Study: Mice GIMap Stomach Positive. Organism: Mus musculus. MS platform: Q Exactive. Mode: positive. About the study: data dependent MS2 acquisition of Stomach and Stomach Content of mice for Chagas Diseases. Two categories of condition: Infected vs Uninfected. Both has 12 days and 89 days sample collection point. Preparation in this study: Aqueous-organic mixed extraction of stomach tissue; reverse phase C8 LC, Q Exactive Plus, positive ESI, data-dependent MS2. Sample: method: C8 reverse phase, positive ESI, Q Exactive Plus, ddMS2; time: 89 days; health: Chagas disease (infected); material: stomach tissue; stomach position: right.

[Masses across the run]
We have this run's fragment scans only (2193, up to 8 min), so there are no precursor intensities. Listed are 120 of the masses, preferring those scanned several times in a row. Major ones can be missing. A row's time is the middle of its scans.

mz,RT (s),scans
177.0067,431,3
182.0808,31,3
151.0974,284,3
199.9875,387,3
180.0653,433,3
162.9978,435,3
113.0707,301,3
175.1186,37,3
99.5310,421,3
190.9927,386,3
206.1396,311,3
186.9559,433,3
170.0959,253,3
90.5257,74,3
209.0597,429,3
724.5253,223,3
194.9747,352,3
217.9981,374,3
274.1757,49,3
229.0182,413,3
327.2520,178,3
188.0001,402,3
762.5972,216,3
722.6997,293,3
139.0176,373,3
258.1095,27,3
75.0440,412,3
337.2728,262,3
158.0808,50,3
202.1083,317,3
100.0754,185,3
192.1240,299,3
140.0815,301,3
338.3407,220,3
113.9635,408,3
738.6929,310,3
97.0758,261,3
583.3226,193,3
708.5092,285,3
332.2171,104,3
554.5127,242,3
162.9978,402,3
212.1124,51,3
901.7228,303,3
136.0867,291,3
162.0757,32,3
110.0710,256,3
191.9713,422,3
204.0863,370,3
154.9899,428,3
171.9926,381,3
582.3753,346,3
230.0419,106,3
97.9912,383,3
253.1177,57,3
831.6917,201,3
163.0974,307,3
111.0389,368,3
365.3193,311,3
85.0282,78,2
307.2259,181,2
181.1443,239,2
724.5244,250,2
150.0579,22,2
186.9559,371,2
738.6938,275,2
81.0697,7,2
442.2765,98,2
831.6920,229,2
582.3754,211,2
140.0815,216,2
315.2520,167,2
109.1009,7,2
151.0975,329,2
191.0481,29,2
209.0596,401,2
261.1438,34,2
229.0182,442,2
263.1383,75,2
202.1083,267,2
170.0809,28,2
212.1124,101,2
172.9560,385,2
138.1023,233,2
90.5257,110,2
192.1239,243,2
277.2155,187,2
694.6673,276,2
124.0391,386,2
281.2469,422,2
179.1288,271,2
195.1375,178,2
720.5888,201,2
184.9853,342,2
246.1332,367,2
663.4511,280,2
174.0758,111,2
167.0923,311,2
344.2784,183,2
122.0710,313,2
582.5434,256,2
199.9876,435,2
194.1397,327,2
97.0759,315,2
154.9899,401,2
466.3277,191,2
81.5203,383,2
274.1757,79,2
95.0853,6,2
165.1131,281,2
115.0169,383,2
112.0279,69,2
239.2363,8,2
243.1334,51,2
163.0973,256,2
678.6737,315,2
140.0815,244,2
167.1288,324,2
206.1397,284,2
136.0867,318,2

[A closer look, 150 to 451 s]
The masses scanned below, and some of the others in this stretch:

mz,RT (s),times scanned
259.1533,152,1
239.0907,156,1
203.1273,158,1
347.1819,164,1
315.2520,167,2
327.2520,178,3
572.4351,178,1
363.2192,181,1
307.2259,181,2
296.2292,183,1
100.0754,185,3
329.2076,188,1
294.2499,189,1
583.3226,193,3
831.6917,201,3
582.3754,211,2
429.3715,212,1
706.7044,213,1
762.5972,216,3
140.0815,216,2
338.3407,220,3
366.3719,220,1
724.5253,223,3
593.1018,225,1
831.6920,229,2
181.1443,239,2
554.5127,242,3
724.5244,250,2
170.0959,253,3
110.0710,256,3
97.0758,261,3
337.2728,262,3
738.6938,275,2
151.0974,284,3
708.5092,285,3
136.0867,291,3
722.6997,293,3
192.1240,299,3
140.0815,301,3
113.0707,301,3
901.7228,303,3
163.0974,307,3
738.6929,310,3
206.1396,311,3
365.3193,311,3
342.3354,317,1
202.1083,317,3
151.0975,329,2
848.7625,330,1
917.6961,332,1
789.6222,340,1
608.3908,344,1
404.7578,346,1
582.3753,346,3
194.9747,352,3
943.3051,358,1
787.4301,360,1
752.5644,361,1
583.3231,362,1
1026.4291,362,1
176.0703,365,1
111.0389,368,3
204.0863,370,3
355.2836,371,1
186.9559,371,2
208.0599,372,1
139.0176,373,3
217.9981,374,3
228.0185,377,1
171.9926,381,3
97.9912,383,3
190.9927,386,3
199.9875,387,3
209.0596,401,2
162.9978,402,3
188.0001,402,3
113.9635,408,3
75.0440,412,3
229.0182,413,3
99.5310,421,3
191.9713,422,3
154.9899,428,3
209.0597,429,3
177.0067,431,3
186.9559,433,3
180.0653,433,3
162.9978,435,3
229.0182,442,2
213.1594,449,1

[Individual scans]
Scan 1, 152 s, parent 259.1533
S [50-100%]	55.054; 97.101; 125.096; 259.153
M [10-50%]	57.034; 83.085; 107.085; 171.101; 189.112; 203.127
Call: Losses from the precursor: C6H10O5 to 97.101. Low-mass fragments fit 171.101 C9H15O3+, 125.096 C8H13O+, 107.085 C8H11+, 97.101 C7H13+, 83.085 C6H11+, 57.034 C3H5O+, 55.054 C4H7+.

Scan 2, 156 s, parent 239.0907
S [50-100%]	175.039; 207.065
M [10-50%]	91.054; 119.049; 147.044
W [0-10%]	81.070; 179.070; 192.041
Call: Likely Methyl sinapate, COC(=O)C=Cc1cc(OC)c(O)c(OC)c1 (C12H14O5, [M+H]+). Likely class: Cinnamic acids and derivatives.
Ranked candidates for C12H14O5 [M+H]+:
- Methyl sinapate, COC(=O)C=Cc1cc(OC)c(O)c(OC)c1 0.73
- methyl 5-hydroxy-4-methoxy-2-(1-methoxyethenyl)benzoate, C=C(OC)c1cc(OC)c(O)cc1C(=O)OC 0.07
- none of these 0.20
Peak formulas, by exact mass:
- 207.065 C11H11O4+ loss of CH4O
- 175.039 C10H7O3+
- 147.044 C9H7O2+ coumaroyl acylium
- 119.049 C8H7O+
- 91.054 C7H7+ benzyl/tropylium

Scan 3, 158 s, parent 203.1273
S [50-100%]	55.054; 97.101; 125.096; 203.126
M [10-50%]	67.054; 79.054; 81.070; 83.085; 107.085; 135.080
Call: Low-mass fragments fit 125.096 C8H13O+, 97.101 C7H13+, 83.085 C6H11+, 81.070 C6H9+, 67.054 C5H7+, 55.054 C4H7+.

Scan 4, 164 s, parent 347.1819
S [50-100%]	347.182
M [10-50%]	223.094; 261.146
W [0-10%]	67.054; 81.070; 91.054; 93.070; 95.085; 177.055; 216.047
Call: Ion formula probably C18H28NaO5+.
Peak formulas, by exact mass:
- 347.182 precursor
- 261.146 C14H22NaO3+ loss of C4H6O2
- 223.094 C10H16NaO4+
- 177.055 C10H9O3+
- 95.085 C7H11+
- 93.070 C7H9+
- 91.054 C7H7+
- 81.070 C6H9+
- 67.054 C5H7+

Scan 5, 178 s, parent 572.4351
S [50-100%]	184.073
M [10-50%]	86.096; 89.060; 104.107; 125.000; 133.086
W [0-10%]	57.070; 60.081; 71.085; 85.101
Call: Low-mass fragments fit 133.086 C6H13O3+, 104.107 C5H14NO+, 89.060 C4H9O2+, 86.096 C5H12N+, 85.101 C6H13+, 71.085 C5H11+, 60.081 C3H10N+, 57.070 C4H9+.

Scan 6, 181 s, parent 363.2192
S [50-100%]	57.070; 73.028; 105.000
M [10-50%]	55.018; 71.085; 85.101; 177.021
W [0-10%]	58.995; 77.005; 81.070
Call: Ion formula probably C18H35O5S+.
Ranked candidates for C18H34O5S [M+H]+:
- CCCCCCCCCCCCOC(=O)CCS(=O)CCC(=O)O (in silico) 0.17
- none of these 0.83
Peak formulas, by exact mass:
- 177.021 C6H9O4S+
- 105.000 C3H5O2S+
- 85.101 C6H13+
- 81.070 C6H9+
- 77.005 C2H5OS+
- 73.028 C3H5O2+
- 71.085 C5H11+
- 58.995 C2H3S+
- 57.070 C4H9+
- 55.018 C3H3O+

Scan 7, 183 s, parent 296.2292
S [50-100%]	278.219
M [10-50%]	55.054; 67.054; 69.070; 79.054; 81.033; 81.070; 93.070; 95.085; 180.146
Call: The ion is C18H31O3+. Likely class: Fatty Acyls. The selected precursor is its M+1 isotope peak.

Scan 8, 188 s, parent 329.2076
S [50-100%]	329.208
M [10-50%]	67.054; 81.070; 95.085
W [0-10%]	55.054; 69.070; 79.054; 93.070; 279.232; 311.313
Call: Ion formula probably C19H30NaO3+.
Peak formulas, by exact mass:
- 329.208 precursor
- 95.085 C7H11+
- 93.070 C7H9+
- 81.070 C6H9+
- 79.054 C6H7+
- 69.070 C5H9+
- 67.054 C5H7+
- 55.054 C4H7+

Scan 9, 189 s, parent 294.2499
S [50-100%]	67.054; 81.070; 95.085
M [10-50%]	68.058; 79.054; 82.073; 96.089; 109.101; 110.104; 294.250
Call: A weak lead: FA 18:3 methyl ester, C19H32O2, [M+H]+. The selected precursor is its M+1 isotope peak.

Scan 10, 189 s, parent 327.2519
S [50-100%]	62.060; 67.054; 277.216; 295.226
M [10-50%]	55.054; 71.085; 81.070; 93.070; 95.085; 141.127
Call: Ion C19H35O4+, likely [M+H]+ of C19H34O4; structure open.
Peak formulas, by exact mass:
- 295.226 C18H31O3+ loss of CH4O
- 277.216 C18H29O2+
- 141.127 C9H17O+
- 95.085 C7H11+
- 93.070 C7H9+
- 81.070 C6H9+
- 71.085 C5H11+
- 67.054 C5H7+
- 55.054 C4H7+

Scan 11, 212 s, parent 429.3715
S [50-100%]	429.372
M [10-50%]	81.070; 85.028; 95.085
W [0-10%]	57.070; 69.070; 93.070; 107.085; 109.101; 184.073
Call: Low-mass fragments fit 109.101 C8H13+, 107.085 C8H11+, 95.085 C7H11+, 93.070 C7H9+, 85.028 C4H5O2+, 81.070 C6H9+, 69.070 C5H9+, 57.070 C4H9+.

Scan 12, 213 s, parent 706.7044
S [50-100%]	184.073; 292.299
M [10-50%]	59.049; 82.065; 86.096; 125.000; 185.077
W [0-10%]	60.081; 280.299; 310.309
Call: Low-mass fragments fit 86.096 C5H12N+, 82.065 C5H8N+, 60.081 C3H10N+, 59.049 C3H7O+.

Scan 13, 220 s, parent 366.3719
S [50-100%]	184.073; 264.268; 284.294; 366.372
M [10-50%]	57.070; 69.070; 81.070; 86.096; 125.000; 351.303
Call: Low-mass fragments fit 86.096 C5H12N+, 81.070 C6H9+, 69.070 C5H9+, 57.070 C4H9+.

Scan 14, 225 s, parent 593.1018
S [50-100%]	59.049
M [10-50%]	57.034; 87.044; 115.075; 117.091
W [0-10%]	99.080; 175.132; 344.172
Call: Tentative formulas, best first: C28H21N2O13+ 0.12. Low-mass fragments fit 117.091 C6H13O2+, 115.075 C6H11O2+, 99.080 C6H11O+, 87.044 C4H7O2+, 59.049 C3H7O+, 57.034 C3H5O+.

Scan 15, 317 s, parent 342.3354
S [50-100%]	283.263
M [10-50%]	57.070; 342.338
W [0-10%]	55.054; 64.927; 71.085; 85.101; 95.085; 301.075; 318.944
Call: [M]+ of C21H44NO2; probably hexadecanoylcholine, CCCCCCCCCCCCCCCC(=O)OCC[N+](C)(C)C or a near isomer. Likely class: Organonitrogen compounds.
Peak formulas, by exact mass:
- 342.338 precursor
- 283.263 C18H35O2+ loss of C3H9N
- 71.085 C5H11+
- 57.070 C4H9+
- 55.054 C4H7+

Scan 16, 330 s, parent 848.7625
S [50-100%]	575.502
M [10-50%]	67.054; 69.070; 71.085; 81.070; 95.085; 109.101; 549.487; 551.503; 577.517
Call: Low-mass fragments fit 109.101 C8H13+, 95.085 C7H11+, 81.070 C6H9+, 71.085 C5H11+, 69.070 C5H9+, 67.054 C5H7+.

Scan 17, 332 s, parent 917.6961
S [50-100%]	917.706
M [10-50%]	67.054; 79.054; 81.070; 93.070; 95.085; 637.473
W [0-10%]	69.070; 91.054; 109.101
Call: Low-mass fragments fit 109.101 C8H13+, 95.085 C7H11+, 93.070 C7H9+, 91.054 C7H7+, 81.070 C6H9+, 79.054 C6H7+, 69.070 C5H9+, 67.054 C5H7+.

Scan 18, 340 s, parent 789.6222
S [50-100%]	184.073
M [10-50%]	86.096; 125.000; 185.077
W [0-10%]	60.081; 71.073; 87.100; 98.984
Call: Low-mass fragments fit 86.096 C5H12N+, 60.081 C3H10N+.

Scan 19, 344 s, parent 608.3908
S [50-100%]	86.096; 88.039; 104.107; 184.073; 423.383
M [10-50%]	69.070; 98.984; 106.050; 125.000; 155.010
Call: A weak lead: LPS 24:1, C30H58NO9P, [M+H]+.
Peak formulas, by exact mass:
- 423.383 C27H51O3+
- 184.073 C5H15NO4P+
- 155.010 C3H8O5P+
- 125.000 C2H6O4P+
- 106.050 C3H8NO3+
- 104.107 C5H14NO+
- 98.984 H4O4P+
- 88.039 C3H6NO2+
- 86.096 C5H12N+
- 69.070 C5H9+

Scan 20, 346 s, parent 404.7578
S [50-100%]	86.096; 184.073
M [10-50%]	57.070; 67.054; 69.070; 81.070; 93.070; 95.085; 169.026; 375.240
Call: Low-mass fragments fit 95.085 C7H11+, 93.070 C7H9+, 86.096 C5H12N+, 81.070 C6H9+, 69.070 C5H9+, 67.054 C5H7+, 57.070 C4H9+.

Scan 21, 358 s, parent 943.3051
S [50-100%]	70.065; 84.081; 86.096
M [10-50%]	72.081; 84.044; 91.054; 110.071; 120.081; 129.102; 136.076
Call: Low-mass fragments fit 136.076 C8H10NO+, 129.102 C6H13N2O+, 120.081 C8H10N+, 110.071 C5H8N3+, 91.054 C7H7+, 86.096 C5H12N+, 84.081 C5H10N+, 84.044 C4H6NO+, 72.081 C4H10N+, 70.065 C4H8N+.

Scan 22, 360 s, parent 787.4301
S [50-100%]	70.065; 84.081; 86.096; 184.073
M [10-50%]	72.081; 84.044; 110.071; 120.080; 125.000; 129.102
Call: Low-mass fragments fit 129.102 C6H13N2O+, 120.080 C8H10N+, 110.071 C5H8N3+, 86.096 C5H12N+, 84.081 C5H10N+, 84.044 C4H6NO+, 72.081 C4H10N+, 70.065 C4H8N+.

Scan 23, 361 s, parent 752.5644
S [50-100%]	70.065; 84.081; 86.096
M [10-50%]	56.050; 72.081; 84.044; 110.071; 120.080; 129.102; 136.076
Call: Low-mass fragments fit 136.076 C8H10NO+, 129.102 C6H13N2O+, 120.080 C8H10N+, 110.071 C5H8N3+, 86.096 C5H12N+, 84.081 C5H10N+, 84.044 C4H6NO+, 72.081 C4H10N+, 70.065 C4H8N+, 56.050 C3H6N+.

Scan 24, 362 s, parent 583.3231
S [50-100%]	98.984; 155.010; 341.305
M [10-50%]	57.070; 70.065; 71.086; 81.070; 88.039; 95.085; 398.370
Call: Low-mass fragments fit 95.085 C7H11+, 88.039 C3H6NO2+, 81.070 C6H9+, 71.086 C5H11+, 70.065 C4H8N+, 57.070 C4H9+.

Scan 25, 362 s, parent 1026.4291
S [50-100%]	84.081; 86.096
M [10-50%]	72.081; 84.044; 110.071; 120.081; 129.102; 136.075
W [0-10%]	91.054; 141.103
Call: Tentatively NCCCC(NC(=O)C1CCCN1C(=O)C1CSSCC(N)C(=O)NC(Cc2ccccc2)C(=O)NC(Cc2ccccc2)C(=O)NC(CCC(N)=O)C(=O)NC(CC(N)=O)C(=O)N1)C(=O)NCC(N)=O or a related isomer (C45H63N13O11S2, [M+H]+).
Peak formulas, by exact mass:
- 141.103 C7H13N2O+
- 136.075 C8H10NO+
- 129.102 C6H13N2O+
- 120.081 C8H10N+
- 110.071 C5H8N3+
- 91.054 C7H7+
- 86.096 C5H12N+
- 84.081 C5H10N+
- 84.044 C4H6NO+
- 72.081 C4H10N+

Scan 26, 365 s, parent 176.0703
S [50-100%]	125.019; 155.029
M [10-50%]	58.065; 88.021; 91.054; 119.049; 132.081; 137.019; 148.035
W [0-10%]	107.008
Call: The ion is C10H10NO2+. A better scan would help confirm this. Some main peaks are unassigned, so the spectrum may be mixed.

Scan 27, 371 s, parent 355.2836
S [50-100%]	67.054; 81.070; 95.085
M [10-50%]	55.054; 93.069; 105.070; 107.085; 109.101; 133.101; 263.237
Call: Low-mass fragments fit 133.101 C10H13+, 109.101 C8H13+, 107.085 C8H11+, 105.070 C8H9+, 95.085 C7H11+, 93.069 C7H9+, 81.070 C6H9+, 67.054 C5H7+, 55.054 C4H7+.

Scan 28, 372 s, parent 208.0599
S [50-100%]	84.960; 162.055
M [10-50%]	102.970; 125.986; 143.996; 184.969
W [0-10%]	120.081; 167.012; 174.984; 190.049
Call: Ion C10H10NO4+, likely [M+H]+ of C10H9NO4; structure open. Some main peaks are unassigned, so the spectrum may be mixed.

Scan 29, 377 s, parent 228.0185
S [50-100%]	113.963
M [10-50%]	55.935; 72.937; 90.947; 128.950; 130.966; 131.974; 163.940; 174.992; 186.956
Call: Reads as inorganic or metal-containing ion.

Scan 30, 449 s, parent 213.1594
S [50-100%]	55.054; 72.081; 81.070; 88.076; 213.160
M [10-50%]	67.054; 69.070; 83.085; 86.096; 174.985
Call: Ion C11H21N2O2+, likely [M+H]+ of C11H20N2O2; structure open.
Peak formulas, by exact mass:
- 213.160 precursor
- 88.076 C4H10NO+
- 86.096 C5H12N+
- 83.085 C6H11+
- 81.070 C6H9+
- 72.081 C4H10N+
- 69.070 C5H9+
- 67.054 C5H7+
- 55.054 C4H7+

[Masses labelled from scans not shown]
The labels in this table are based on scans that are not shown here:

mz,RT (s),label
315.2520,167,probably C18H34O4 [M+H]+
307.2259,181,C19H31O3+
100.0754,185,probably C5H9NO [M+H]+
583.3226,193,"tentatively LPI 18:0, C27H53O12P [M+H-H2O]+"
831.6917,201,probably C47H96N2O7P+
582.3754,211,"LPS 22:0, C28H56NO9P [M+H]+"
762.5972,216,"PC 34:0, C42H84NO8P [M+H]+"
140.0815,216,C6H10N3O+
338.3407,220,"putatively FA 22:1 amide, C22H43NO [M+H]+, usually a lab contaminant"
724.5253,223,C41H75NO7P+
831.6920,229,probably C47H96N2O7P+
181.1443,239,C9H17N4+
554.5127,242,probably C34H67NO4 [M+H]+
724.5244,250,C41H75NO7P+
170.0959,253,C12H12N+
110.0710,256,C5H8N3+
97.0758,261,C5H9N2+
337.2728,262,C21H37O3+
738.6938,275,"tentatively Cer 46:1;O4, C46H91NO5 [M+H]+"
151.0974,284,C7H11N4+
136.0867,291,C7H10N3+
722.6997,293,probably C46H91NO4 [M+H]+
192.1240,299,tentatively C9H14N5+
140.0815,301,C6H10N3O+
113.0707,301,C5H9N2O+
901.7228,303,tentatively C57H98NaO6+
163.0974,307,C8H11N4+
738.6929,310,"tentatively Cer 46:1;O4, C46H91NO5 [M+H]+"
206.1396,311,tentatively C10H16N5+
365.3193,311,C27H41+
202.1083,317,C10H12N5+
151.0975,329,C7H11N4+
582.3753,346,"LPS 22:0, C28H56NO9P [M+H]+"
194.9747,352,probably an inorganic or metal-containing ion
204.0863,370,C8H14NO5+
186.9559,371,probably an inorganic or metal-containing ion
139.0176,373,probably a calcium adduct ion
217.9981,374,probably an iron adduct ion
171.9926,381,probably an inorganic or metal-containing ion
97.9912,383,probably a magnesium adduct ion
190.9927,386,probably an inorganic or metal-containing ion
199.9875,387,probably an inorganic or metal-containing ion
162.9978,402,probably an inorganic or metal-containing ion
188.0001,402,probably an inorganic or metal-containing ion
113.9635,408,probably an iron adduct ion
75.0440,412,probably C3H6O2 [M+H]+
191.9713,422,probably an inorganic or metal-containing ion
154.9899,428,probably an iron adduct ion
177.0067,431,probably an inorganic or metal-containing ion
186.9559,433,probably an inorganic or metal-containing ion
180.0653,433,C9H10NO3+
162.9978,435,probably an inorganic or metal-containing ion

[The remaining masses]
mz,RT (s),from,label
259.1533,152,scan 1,unknown
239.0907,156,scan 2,"likely Methyl sinapate, C12H14O5 [M+H]+"
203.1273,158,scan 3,unknown
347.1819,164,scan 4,tentatively C18H28NaO5+
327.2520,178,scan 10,probably C19H34O4 [M+H]+
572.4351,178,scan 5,unknown
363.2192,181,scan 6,tentatively C18H35O5S+
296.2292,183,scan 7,perhaps an isotope peak of C18H31O3+
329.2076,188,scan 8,tentatively C19H30NaO3+
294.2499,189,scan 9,perhaps an isotope peak of C19H33O2+
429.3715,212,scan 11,unknown
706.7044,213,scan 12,unknown
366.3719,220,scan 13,unknown
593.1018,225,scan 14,unknown
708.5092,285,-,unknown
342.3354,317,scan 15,"likely hexadecanoylcholine or an isomer, C21H44NO2 [M]+"
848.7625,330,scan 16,unknown
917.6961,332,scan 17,unknown
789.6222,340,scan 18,unknown
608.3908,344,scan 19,"tentatively LPS 24:1, C30H58NO9P [M+H]+"
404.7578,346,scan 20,unknown
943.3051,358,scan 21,unknown
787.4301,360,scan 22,unknown
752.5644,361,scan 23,unknown
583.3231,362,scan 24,unknown
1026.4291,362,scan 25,"tentatively NCCCC(NC(=O)C1CCCN1C(=O)C1CSSCC(N)C(=O)NC(Cc2ccccc2)C(=O)NC(Cc2ccccc2)C(=O)NC(CCC(N)=O)C(=O)NC(CC(N)=O)C(=O)N1)C(=O)NCC(N)=O or an isomer, C45H63N13O11S2 [M+H]+"
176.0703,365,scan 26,probably C10H10NO2+ (the spectrum may be mixed)
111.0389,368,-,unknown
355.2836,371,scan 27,unknown
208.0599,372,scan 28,probably C10H9NO4 [M+H]+ (the spectrum may be mixed)
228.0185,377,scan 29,probably an inorganic or metal-containing ion
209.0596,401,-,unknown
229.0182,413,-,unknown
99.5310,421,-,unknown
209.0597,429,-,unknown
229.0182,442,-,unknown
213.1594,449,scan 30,probably C11H20N2O2 [M+H]+